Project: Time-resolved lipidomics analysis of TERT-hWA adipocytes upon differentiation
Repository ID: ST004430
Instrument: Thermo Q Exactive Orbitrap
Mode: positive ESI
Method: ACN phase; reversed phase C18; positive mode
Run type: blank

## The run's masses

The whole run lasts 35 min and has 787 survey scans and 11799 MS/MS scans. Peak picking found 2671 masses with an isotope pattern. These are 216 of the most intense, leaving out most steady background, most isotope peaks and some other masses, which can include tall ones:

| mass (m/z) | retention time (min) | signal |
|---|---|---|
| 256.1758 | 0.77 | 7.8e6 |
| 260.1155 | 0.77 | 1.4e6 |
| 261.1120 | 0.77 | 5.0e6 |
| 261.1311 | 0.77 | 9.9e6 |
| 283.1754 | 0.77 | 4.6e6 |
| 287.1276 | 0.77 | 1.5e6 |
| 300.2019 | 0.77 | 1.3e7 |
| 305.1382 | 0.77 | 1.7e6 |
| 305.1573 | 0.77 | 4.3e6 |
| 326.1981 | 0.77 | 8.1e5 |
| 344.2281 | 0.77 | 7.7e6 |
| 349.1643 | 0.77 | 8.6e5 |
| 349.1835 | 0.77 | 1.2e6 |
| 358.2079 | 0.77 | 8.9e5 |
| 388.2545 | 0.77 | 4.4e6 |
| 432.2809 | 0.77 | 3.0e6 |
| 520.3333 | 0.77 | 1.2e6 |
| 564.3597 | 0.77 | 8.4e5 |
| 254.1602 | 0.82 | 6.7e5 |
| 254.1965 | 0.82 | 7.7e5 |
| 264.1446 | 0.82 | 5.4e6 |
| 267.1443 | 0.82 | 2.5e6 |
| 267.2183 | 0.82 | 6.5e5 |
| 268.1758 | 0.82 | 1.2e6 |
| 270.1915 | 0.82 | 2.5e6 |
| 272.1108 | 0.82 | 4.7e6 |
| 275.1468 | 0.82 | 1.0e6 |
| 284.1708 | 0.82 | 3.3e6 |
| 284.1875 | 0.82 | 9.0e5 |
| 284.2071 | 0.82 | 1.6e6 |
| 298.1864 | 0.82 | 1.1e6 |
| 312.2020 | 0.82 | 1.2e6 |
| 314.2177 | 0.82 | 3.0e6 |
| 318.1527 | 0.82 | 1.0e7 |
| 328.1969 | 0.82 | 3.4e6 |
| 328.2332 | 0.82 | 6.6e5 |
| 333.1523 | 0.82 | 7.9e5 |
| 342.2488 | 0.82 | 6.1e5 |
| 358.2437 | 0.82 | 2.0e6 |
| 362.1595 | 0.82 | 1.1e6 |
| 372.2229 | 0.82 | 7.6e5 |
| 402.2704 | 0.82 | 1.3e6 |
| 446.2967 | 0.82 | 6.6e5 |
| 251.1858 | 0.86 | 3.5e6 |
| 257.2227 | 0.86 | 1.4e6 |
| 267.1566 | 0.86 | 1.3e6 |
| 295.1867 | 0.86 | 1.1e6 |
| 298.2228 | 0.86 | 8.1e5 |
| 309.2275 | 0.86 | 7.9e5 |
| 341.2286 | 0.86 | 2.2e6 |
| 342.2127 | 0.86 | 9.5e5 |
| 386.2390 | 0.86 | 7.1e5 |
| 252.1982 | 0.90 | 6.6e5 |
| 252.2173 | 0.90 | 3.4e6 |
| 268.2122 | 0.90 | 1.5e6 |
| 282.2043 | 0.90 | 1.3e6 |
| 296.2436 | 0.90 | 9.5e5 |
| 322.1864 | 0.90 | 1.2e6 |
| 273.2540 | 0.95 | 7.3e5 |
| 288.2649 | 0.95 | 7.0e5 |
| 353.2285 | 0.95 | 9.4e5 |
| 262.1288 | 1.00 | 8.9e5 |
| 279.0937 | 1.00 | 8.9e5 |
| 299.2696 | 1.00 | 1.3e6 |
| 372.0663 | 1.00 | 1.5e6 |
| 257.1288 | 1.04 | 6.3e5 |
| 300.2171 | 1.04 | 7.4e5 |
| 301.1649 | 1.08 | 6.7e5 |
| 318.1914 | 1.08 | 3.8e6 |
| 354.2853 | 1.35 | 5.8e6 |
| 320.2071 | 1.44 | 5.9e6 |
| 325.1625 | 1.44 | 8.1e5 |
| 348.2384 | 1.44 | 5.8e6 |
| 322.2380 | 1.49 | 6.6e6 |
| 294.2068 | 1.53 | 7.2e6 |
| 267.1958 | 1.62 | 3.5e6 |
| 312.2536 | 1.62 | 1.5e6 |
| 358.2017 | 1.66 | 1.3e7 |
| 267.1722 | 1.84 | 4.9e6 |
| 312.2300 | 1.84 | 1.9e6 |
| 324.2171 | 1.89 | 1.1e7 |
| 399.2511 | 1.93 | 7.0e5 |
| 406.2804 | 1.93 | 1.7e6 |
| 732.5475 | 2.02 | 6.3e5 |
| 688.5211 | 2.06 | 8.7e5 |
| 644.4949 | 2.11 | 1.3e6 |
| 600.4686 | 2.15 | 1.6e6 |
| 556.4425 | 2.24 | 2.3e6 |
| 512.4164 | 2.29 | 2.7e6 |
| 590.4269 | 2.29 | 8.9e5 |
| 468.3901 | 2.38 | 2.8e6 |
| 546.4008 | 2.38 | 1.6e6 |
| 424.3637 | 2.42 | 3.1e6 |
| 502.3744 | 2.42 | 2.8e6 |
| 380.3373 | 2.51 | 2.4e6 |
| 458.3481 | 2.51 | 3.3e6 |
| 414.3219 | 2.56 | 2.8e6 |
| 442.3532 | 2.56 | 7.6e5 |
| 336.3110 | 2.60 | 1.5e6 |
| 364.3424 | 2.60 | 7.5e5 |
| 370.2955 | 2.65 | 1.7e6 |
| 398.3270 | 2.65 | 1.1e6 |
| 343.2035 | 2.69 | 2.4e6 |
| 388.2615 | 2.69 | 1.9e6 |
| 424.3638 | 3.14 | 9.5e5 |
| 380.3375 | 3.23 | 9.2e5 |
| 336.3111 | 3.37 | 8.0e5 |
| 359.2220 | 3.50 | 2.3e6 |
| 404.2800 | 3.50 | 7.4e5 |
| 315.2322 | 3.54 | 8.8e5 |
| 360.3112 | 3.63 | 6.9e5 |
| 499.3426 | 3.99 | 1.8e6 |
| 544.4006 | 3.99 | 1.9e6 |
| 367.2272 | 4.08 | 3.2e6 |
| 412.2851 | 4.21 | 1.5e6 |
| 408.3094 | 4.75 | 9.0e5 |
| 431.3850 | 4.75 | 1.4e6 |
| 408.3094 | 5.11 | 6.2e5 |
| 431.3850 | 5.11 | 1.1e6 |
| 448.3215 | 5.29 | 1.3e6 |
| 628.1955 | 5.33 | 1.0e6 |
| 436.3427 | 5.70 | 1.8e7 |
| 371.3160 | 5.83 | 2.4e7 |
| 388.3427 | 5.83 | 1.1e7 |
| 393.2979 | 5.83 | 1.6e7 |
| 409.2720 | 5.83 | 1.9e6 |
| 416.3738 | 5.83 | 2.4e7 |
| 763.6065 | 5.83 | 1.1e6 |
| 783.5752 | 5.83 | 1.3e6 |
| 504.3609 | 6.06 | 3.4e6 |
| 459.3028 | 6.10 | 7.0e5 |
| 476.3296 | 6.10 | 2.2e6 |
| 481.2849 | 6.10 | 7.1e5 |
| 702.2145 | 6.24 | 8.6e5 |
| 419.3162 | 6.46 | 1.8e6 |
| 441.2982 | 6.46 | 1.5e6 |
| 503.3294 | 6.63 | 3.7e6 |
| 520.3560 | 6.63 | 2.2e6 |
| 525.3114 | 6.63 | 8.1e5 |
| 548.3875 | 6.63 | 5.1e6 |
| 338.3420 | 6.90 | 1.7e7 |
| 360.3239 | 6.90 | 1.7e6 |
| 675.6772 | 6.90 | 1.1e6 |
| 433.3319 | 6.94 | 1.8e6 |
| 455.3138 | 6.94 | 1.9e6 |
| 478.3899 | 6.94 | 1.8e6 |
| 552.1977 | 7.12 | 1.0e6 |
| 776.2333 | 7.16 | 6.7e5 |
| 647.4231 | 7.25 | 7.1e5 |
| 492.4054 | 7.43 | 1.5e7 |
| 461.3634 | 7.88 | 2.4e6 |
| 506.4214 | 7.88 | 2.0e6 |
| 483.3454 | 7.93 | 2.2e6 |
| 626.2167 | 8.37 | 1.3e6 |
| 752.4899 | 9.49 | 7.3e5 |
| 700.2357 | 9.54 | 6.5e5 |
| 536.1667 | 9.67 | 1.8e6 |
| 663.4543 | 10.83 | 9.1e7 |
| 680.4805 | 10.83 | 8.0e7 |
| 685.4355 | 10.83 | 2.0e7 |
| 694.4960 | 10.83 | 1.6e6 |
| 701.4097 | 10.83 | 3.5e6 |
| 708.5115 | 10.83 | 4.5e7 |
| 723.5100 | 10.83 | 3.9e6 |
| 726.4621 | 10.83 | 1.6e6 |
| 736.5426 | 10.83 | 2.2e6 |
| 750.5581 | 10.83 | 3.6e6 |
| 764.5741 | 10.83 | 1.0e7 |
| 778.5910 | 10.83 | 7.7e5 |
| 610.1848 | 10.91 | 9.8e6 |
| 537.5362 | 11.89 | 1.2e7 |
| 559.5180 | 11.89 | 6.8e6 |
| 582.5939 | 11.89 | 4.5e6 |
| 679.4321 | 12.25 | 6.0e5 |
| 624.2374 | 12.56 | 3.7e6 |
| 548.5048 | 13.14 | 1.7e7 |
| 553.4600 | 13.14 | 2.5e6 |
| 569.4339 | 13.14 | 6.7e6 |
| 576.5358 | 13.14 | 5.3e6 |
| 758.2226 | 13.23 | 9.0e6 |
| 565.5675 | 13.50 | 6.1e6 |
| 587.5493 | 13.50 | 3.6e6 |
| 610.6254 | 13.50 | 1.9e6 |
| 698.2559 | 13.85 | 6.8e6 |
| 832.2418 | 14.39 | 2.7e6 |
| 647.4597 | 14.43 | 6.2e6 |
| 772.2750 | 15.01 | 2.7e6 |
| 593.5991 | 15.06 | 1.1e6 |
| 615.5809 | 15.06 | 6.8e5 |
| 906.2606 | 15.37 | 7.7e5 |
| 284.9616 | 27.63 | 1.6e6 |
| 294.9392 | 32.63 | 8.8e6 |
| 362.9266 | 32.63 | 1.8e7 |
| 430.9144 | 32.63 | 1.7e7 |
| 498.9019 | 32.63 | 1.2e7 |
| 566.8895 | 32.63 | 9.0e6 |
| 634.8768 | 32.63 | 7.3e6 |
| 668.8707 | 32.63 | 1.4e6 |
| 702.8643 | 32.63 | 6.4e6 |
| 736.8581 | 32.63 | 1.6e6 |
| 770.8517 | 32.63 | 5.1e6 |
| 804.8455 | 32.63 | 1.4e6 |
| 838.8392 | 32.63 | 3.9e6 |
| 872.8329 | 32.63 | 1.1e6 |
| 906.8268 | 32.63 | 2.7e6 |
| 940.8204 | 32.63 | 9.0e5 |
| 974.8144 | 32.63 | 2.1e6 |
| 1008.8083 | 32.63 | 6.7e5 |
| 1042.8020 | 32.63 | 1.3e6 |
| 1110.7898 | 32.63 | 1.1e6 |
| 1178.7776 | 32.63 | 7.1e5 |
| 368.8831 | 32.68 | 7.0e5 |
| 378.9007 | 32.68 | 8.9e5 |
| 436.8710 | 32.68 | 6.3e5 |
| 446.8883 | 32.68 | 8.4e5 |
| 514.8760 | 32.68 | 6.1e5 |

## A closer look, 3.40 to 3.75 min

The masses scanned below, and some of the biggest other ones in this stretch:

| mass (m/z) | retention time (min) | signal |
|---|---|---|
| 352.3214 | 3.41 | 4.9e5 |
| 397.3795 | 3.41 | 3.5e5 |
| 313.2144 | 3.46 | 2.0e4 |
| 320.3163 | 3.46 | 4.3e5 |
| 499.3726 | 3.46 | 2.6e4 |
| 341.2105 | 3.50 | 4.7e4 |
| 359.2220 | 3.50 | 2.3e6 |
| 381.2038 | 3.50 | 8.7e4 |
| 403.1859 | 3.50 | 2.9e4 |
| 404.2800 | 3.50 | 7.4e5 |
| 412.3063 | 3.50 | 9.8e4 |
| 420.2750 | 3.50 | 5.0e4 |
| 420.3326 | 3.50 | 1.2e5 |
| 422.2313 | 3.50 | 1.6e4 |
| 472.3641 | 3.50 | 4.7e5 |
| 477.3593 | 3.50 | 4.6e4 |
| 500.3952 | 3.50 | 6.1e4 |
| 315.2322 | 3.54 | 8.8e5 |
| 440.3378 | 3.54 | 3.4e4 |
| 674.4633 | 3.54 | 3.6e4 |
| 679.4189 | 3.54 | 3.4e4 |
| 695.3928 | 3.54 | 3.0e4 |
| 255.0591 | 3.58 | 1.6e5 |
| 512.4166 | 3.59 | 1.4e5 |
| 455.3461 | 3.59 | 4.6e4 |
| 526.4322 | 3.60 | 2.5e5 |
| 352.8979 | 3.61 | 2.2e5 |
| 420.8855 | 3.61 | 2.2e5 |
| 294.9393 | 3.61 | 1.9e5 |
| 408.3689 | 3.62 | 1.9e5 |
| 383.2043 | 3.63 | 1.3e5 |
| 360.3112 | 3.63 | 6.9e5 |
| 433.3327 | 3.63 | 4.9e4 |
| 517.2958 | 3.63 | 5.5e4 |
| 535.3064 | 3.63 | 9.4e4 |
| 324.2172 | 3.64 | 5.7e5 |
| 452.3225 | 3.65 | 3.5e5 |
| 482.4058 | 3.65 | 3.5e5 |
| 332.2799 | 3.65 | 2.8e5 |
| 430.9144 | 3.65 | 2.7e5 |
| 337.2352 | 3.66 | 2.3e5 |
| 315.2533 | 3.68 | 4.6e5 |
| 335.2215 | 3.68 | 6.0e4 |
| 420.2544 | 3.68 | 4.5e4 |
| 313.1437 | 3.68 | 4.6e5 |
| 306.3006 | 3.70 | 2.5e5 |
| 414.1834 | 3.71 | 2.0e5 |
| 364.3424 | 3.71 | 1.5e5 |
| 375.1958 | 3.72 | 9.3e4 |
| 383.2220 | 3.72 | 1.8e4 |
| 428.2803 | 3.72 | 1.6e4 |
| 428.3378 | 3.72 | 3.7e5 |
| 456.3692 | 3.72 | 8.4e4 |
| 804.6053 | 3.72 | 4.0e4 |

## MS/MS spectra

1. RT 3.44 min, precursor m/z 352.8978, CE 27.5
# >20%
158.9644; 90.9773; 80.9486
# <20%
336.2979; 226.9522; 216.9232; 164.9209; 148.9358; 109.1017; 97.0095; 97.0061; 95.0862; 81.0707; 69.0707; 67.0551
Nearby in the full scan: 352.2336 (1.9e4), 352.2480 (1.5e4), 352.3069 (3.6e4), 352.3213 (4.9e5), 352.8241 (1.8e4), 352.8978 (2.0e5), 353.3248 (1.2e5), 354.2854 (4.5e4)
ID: Likely inorganic or metal-containing ion.

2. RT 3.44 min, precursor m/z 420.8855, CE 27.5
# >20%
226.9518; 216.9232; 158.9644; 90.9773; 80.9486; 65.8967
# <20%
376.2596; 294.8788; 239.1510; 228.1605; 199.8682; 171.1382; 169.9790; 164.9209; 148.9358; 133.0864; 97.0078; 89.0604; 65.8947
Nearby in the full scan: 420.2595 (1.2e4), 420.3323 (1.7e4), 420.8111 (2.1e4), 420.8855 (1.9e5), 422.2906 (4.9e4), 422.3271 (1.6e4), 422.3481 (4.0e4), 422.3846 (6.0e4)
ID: Likely inorganic or metal-containing ion.

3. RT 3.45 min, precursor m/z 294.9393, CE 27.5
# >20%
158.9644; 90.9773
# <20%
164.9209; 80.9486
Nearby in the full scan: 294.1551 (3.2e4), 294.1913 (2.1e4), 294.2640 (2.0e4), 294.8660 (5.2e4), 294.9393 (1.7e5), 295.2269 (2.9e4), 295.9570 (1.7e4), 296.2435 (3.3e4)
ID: Likely salt cluster ion.

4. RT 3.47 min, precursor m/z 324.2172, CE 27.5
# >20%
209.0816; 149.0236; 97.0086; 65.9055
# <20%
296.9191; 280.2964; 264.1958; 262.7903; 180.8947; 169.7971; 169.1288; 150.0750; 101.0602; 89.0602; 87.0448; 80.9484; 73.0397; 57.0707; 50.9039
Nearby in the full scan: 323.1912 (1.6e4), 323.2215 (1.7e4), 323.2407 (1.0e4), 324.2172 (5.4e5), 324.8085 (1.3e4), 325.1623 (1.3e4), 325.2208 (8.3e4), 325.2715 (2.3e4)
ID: The ion is C18H30NO4+. A better scan would help confirm this. Some main peaks are unassigned, so the spectrum may be mixed.

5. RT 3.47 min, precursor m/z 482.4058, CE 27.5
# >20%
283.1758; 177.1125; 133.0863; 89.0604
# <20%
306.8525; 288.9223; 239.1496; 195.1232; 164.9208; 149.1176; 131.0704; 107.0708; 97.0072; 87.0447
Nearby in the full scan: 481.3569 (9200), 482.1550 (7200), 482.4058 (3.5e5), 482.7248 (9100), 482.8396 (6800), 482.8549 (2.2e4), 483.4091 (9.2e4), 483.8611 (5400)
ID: C25H56NO7+; most likely C25H52O7 as [M+NH4]+. No structure assigned. Likely class: Organooxygen compounds.
Assigned peaks: m/z 283.1758 C12H27O7+; m/z 239.1496 C10H23O6+; m/z 195.1232 C8H19O5+; m/z 149.1176 C7H17O3+; m/z 131.0704 C6H11O3+; m/z 107.0708 C4H11O3+; m/z 87.0447 C4H7O2+
Ranked candidates for C25H52O7 [M+NH4]+: 0.27 CCCCCCCCCCCCCOCCOCCOCCOCCOCCOCCO; 0.08 CCCCCCCCCCCC(C)OCCOCCOCCOCCOCCOCCO (in silico); 0.65 none of these

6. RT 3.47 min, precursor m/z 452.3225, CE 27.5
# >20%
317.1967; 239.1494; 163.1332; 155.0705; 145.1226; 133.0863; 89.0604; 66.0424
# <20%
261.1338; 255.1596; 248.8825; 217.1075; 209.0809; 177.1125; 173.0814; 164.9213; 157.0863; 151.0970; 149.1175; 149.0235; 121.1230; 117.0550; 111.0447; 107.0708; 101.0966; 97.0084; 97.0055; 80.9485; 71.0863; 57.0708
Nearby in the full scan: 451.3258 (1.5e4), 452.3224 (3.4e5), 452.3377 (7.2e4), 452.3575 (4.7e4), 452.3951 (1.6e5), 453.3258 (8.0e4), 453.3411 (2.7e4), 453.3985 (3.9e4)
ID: Likely Bis[2-(2-butoxyethoxy)ethyl] hexandioate, CCCCOCCOCCOC(=O)CCCCC(=O)OCCOCCOCCCC (C22H42O8, [M+NH4]+).
Assigned peaks: m/z 239.1494 C10H23O6+; m/z 217.1075 C10H17O5+; m/z 209.0809 C11H13O4+; m/z 177.1125 C8H17O4+; m/z 173.0814 C8H13O4+; m/z 163.1332 C8H19O3+ (piece *OCCOCCOCCCC); m/z 157.0863 C8H13O3+; m/z 155.0705 C8H11O3+; m/z 151.0970 C6H15O4+; m/z 149.1175 C7H17O3+; m/z 149.0235 C8H5O3+; m/z 145.1226 C8H17O2+ (piece *CCOCCOCCCC); m/z 133.0863 C6H13O3+; m/z 117.0550 C5H9O3+; m/z 111.0447 C6H7O2+; m/z 107.0708 C4H11O3+; m/z 101.0966 C6H13O+ (piece *CCOCCCC); m/z 89.0604 C4H9O2+; m/z 71.0863 C5H11+; m/z 57.0708 C4H9+ (piece *CCCC)
Ranked candidates for C22H42O8 [M+NH4]+: 0.71 Bis[2-(2-butoxyethoxy)ethyl] hexandioate, CCCCOCCOCCOC(=O)CCCCC(=O)OCCOCCOCCCC; 0.29 none of these

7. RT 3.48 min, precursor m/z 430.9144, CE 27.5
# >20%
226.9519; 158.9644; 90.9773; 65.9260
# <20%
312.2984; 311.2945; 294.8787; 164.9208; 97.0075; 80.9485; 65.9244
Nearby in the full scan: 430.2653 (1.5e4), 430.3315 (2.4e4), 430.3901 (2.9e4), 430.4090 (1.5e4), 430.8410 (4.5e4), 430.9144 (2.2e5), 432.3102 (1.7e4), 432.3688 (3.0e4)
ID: Likely salt cluster ion.

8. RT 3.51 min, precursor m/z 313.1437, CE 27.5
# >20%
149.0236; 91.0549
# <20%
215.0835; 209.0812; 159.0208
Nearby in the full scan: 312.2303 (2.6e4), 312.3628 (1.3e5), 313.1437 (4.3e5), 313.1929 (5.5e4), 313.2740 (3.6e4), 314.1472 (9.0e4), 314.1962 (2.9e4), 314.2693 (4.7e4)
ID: Likely Benzyl butyl phthalate, CCCCOC(=O)c1ccccc1C(=O)OCc1ccccc1 or a close isomer (C19H20O4, [M+H]+). Likely class: Benzene and substituted derivatives.
Assigned peaks: m/z 209.0812 C11H13O4+; m/z 149.0236 C8H5O3+; m/z 91.0549 C7H7+

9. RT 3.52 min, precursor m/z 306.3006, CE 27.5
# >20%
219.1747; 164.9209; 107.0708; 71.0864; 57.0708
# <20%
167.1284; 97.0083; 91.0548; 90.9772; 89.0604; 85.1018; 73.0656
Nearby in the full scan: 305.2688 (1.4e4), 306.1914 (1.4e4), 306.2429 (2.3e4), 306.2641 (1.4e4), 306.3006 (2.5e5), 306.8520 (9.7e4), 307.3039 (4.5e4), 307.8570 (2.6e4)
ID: C17H40NO3+; most likely C17H36O3 as [M+NH4]+. No structure assigned.
Assigned peaks: m/z 107.0708 C4H11O3+; m/z 85.1018 C6H13+; m/z 73.0656 C4H9O+; m/z 71.0864 C5H11+; m/z 57.0708 C4H9+
Ranked candidates for C17H36O3 [M+NH4]+: 0.22 2-(2-tridecoxyethoxy)ethanol, CCCCCCCCCCCCCOCCOCCO; 0.04 2-[2-(11-methyldodecoxy)ethoxy]ethanol, CC(C)CCCCCCCCCCOCCOCCO; 0.74 none of these

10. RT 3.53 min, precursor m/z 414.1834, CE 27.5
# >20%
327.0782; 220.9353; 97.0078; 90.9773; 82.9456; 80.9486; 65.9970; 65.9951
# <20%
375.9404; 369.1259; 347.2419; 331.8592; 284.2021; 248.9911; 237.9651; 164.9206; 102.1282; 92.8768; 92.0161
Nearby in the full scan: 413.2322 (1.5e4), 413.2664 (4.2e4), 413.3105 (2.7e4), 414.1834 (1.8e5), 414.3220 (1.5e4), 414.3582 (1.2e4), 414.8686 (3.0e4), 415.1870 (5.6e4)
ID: Mass differences fit C2H7N to 369.1259. Small ions: 102.1282 C6H16N+. No confident formula. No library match.

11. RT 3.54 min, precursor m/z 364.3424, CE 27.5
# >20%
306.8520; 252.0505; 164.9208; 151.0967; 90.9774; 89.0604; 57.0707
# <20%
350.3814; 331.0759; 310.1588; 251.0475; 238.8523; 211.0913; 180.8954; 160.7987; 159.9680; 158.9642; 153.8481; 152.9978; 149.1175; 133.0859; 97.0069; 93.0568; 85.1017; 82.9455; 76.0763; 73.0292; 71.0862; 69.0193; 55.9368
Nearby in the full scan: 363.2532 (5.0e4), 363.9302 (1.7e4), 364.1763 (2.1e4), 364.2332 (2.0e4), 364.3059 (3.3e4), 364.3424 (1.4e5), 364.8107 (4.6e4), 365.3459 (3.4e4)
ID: Ion formula probably C20H46NO4+. Some main peaks are unassigned, so the spectrum may be mixed. The spectrum may be mixed.

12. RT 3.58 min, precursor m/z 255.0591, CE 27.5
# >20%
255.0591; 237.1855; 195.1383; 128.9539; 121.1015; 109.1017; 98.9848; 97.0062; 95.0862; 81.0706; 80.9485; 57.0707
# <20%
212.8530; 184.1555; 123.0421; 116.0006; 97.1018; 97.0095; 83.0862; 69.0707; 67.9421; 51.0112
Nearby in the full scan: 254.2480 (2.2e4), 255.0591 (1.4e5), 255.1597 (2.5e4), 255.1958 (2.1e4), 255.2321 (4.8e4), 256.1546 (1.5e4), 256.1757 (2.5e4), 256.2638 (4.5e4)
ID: No confident formula. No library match.

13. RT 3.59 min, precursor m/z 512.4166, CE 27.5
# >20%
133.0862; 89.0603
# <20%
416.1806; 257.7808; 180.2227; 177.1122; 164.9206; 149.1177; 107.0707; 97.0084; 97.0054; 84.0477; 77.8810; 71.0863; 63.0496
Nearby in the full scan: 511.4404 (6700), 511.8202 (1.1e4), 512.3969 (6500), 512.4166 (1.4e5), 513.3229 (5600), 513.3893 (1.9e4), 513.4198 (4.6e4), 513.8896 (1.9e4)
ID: C26H58NO8+; most likely C26H54O8 as [M+NH4]+. No structure assigned. Likely class: Organooxygen compounds.
Assigned peaks: m/z 177.1122 C8H17O4+; m/z 149.1177 C7H17O3+; m/z 133.0862 C6H13O3+; m/z 107.0707 C4H11O3+; m/z 89.0603 C4H9O2+; m/z 71.0863 C5H11+

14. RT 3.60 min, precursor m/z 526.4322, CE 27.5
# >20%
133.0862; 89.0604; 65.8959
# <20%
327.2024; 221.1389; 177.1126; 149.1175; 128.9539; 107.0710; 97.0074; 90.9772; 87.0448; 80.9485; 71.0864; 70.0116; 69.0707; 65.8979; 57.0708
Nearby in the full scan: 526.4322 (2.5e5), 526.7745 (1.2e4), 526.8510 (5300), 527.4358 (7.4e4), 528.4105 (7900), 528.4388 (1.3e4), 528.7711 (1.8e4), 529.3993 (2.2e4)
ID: C27H60NO8+; most likely C27H56O8 as [M+NH4]+. No structure assigned. Likely class: Organooxygen compounds.
Assigned peaks: m/z 327.2024 C14H31O8+; m/z 149.1175 C7H17O3+; m/z 107.0710 C4H11O3+; m/z 87.0448 C4H7O2+; m/z 71.0864 C5H11+; m/z 69.0707 C5H9+; m/z 57.0708 C4H9+
Ranked candidates for C27H56O8 [M+NH4]+: 0.27 CCCCCCCCCCCCCOCCOCCOCCOCCOCCOCCOCCO; 0.07 CC(C)CCCCCCCCCCOCCOCCOCCOCCOCCOCCOCCO; 0.04 CCCCCCCCCCCC(C)OCCOCCOCCOCCOCCOCCOCCO (in silico); 0.62 none of these

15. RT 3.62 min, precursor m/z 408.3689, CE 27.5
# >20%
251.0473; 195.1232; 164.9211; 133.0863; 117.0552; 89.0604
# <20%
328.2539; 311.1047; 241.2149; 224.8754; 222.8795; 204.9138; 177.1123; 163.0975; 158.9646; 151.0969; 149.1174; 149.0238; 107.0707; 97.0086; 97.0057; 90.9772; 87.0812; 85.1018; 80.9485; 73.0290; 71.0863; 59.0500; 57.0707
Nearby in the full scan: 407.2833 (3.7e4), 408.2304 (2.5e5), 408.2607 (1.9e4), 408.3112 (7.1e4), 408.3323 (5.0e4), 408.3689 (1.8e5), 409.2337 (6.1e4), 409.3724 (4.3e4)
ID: Ion formula probably C22H50NO5+. The spectrum may be mixed.
Assigned peaks: m/z 195.1232 C8H19O5+; m/z 163.0975 C7H15O4+; m/z 151.0969 C6H15O4+; m/z 149.1174 C7H17O3+; m/z 117.0552 C5H9O3+; m/z 107.0707 C4H11O3+; m/z 87.0812 C5H11O+; m/z 85.1018 C6H13+; m/z 73.0290 C3H5O2+; m/z 71.0863 C5H11+; m/z 59.0500 C3H7O+; m/z 57.0707 C4H9+
Ranked candidates for C22H46O5 [M+NH4]+: 0.39 2-[2-[2-(2-tetradecoxyethoxy)ethoxy]ethoxy]ethanol, CCCCCCCCCCCCCCOCCOCCOCCOCCO; 0.03 CCCCCCCCCCCCC(C)OCCOCCOCCOCCO (in silico); 0.58 none of these

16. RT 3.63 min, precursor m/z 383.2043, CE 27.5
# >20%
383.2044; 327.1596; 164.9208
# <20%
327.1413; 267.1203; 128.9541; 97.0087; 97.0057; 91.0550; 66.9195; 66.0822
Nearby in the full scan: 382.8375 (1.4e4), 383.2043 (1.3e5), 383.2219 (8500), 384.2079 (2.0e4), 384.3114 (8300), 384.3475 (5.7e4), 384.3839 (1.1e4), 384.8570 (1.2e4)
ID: The ion is C18H32NaO7+.

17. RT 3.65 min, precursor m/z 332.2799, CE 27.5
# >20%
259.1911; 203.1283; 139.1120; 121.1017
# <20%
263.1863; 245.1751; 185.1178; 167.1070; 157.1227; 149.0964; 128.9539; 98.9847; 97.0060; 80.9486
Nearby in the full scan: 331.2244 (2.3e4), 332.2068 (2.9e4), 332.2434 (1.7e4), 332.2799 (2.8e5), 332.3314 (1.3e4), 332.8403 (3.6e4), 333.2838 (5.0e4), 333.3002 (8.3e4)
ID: Likely Dibutyl sebacate, CCCCOC(=O)CCCCCCCCC(=O)OCCCC (C18H34O4, [M+NH4]+). Likely class: Fatty Acyls.
Assigned peaks: m/z 259.1911 C14H27O4+ (piece *OC(=O)CCCCCCCCC(=O)OCCCC); m/z 245.1751 C13H25O4+; m/z 203.1283 C10H19O4+; m/z 167.1070 C10H15O2+; m/z 157.1227 C9H17O2+ (piece *CCCCC(=O)OCCCC); m/z 149.0964 C10H13O+; m/z 139.1120 C9H15O+; m/z 121.1017 C9H13+
Ranked candidates for C18H34O4 [M+NH4]+: 0.73 Dibutyl sebacate, CCCCOC(=O)CCCCCCCCC(=O)OCCCC; 0.03 1-O-butyl 10-O-(2-methylpropyl) decanedioate, CCCCOC(=O)CCCCCCCCC(=O)OCC(C)C; 0.24 none of these

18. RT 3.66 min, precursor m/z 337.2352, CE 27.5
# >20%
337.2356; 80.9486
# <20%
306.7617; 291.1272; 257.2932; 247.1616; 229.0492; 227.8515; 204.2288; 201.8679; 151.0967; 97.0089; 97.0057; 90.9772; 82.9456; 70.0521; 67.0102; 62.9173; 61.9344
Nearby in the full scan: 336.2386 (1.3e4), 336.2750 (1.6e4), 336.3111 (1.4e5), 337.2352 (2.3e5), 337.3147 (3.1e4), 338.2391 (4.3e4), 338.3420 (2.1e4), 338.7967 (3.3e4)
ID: The ion is C18H34NaO4+. This ion alone may not settle the call.

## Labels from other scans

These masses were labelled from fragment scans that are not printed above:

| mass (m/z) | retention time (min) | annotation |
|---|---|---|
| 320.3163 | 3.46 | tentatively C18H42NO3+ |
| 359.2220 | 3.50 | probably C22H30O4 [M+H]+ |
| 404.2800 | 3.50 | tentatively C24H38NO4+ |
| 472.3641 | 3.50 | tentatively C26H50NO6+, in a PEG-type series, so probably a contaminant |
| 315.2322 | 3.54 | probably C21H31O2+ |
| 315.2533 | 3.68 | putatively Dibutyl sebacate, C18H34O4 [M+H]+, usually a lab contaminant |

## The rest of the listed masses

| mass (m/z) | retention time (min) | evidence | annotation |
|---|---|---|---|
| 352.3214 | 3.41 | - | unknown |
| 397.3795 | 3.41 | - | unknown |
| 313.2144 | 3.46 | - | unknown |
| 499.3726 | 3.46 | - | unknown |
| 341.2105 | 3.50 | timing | probably [M+H-H2O]+ of the molecule that gives 359.2220 (C22H30O4) |
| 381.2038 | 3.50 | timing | probably [M+Na]+ of the molecule that gives 359.2220 (C22H30O4) |
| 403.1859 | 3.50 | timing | probably [M+2Na-H]+ of the molecule that gives 359.2220 (C22H30O4) |
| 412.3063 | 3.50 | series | likely a PEG-type polymer or detergent, in a series with steps of C2H4O |
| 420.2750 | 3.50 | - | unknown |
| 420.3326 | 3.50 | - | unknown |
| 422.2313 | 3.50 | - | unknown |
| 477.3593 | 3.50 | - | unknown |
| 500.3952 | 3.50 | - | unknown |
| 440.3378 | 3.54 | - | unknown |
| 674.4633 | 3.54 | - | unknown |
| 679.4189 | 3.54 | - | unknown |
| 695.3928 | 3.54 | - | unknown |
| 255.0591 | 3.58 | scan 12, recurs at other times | unknown (perhaps background, or a peak's tail) |
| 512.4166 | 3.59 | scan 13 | probably C26H54O8 [M+NH4]+ |
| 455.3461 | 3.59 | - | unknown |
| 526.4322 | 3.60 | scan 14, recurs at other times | probably C27H56O8 [M+NH4]+ (perhaps background, or a peak's tail) |
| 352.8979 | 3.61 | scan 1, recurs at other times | probably an inorganic or metal-containing ion (perhaps background, or a peak's tail) |
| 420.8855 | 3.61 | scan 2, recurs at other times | probably an inorganic or metal-containing ion (perhaps background, or a peak's tail) |
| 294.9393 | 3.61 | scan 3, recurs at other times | probably a salt cluster ion (perhaps background, or a peak's tail) |
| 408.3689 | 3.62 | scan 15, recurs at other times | tentatively C22H50NO5+ (the spectrum may be mixed) (perhaps background, or a peak's tail) |
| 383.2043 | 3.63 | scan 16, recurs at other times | probably C18H32NaO7+ (perhaps background, or a peak's tail) |
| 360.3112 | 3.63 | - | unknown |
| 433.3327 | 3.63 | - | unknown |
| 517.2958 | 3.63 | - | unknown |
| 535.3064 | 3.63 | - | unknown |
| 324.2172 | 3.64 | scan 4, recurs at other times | probably C18H30NO4+ (the spectrum may be mixed) (perhaps background, or a peak's tail) |
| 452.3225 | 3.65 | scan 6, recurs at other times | likely Bis[2-(2-butoxyethoxy)ethyl] hexandioate, C22H42O8 [M+NH4]+, usually a lab contaminant (perhaps background, or a peak's tail) |
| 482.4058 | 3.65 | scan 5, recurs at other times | probably C25H52O7 [M+NH4]+ (perhaps background, or a peak's tail) |
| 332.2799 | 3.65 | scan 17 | likely Dibutyl sebacate, C18H34O4 [M+NH4]+, usually a lab contaminant |
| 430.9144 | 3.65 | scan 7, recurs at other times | probably a salt cluster ion (perhaps background, or a peak's tail) |
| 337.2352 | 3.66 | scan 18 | probably C18H34NaO4+ |
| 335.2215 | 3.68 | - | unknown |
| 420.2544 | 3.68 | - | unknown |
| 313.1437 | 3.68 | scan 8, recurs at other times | likely Benzyl butyl phthalate or an isomer, C19H20O4 [M+H]+, usually a lab contaminant (perhaps background, or a peak's tail) |
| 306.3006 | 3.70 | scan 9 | probably C17H36O3 [M+NH4]+ |
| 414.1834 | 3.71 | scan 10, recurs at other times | unknown (perhaps background, or a peak's tail) |
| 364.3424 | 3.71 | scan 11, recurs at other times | tentatively C20H46NO4+ (the spectrum may be mixed) (perhaps background, or a peak's tail) |
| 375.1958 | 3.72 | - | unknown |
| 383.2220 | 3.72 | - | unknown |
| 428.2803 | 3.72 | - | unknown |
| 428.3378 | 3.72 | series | likely a PEG-type polymer or detergent, in a series with steps of C2H4O |
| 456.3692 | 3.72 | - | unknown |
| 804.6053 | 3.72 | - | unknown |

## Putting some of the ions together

- At 3.50 min, 4 masses probably come from one molecule, C22H30O4: 359.2220 [M+H]+, 381.2038 [M+Na]+, 341.2105 [M+H-H2O]+ and 403.1859 [M+2Na-H]+.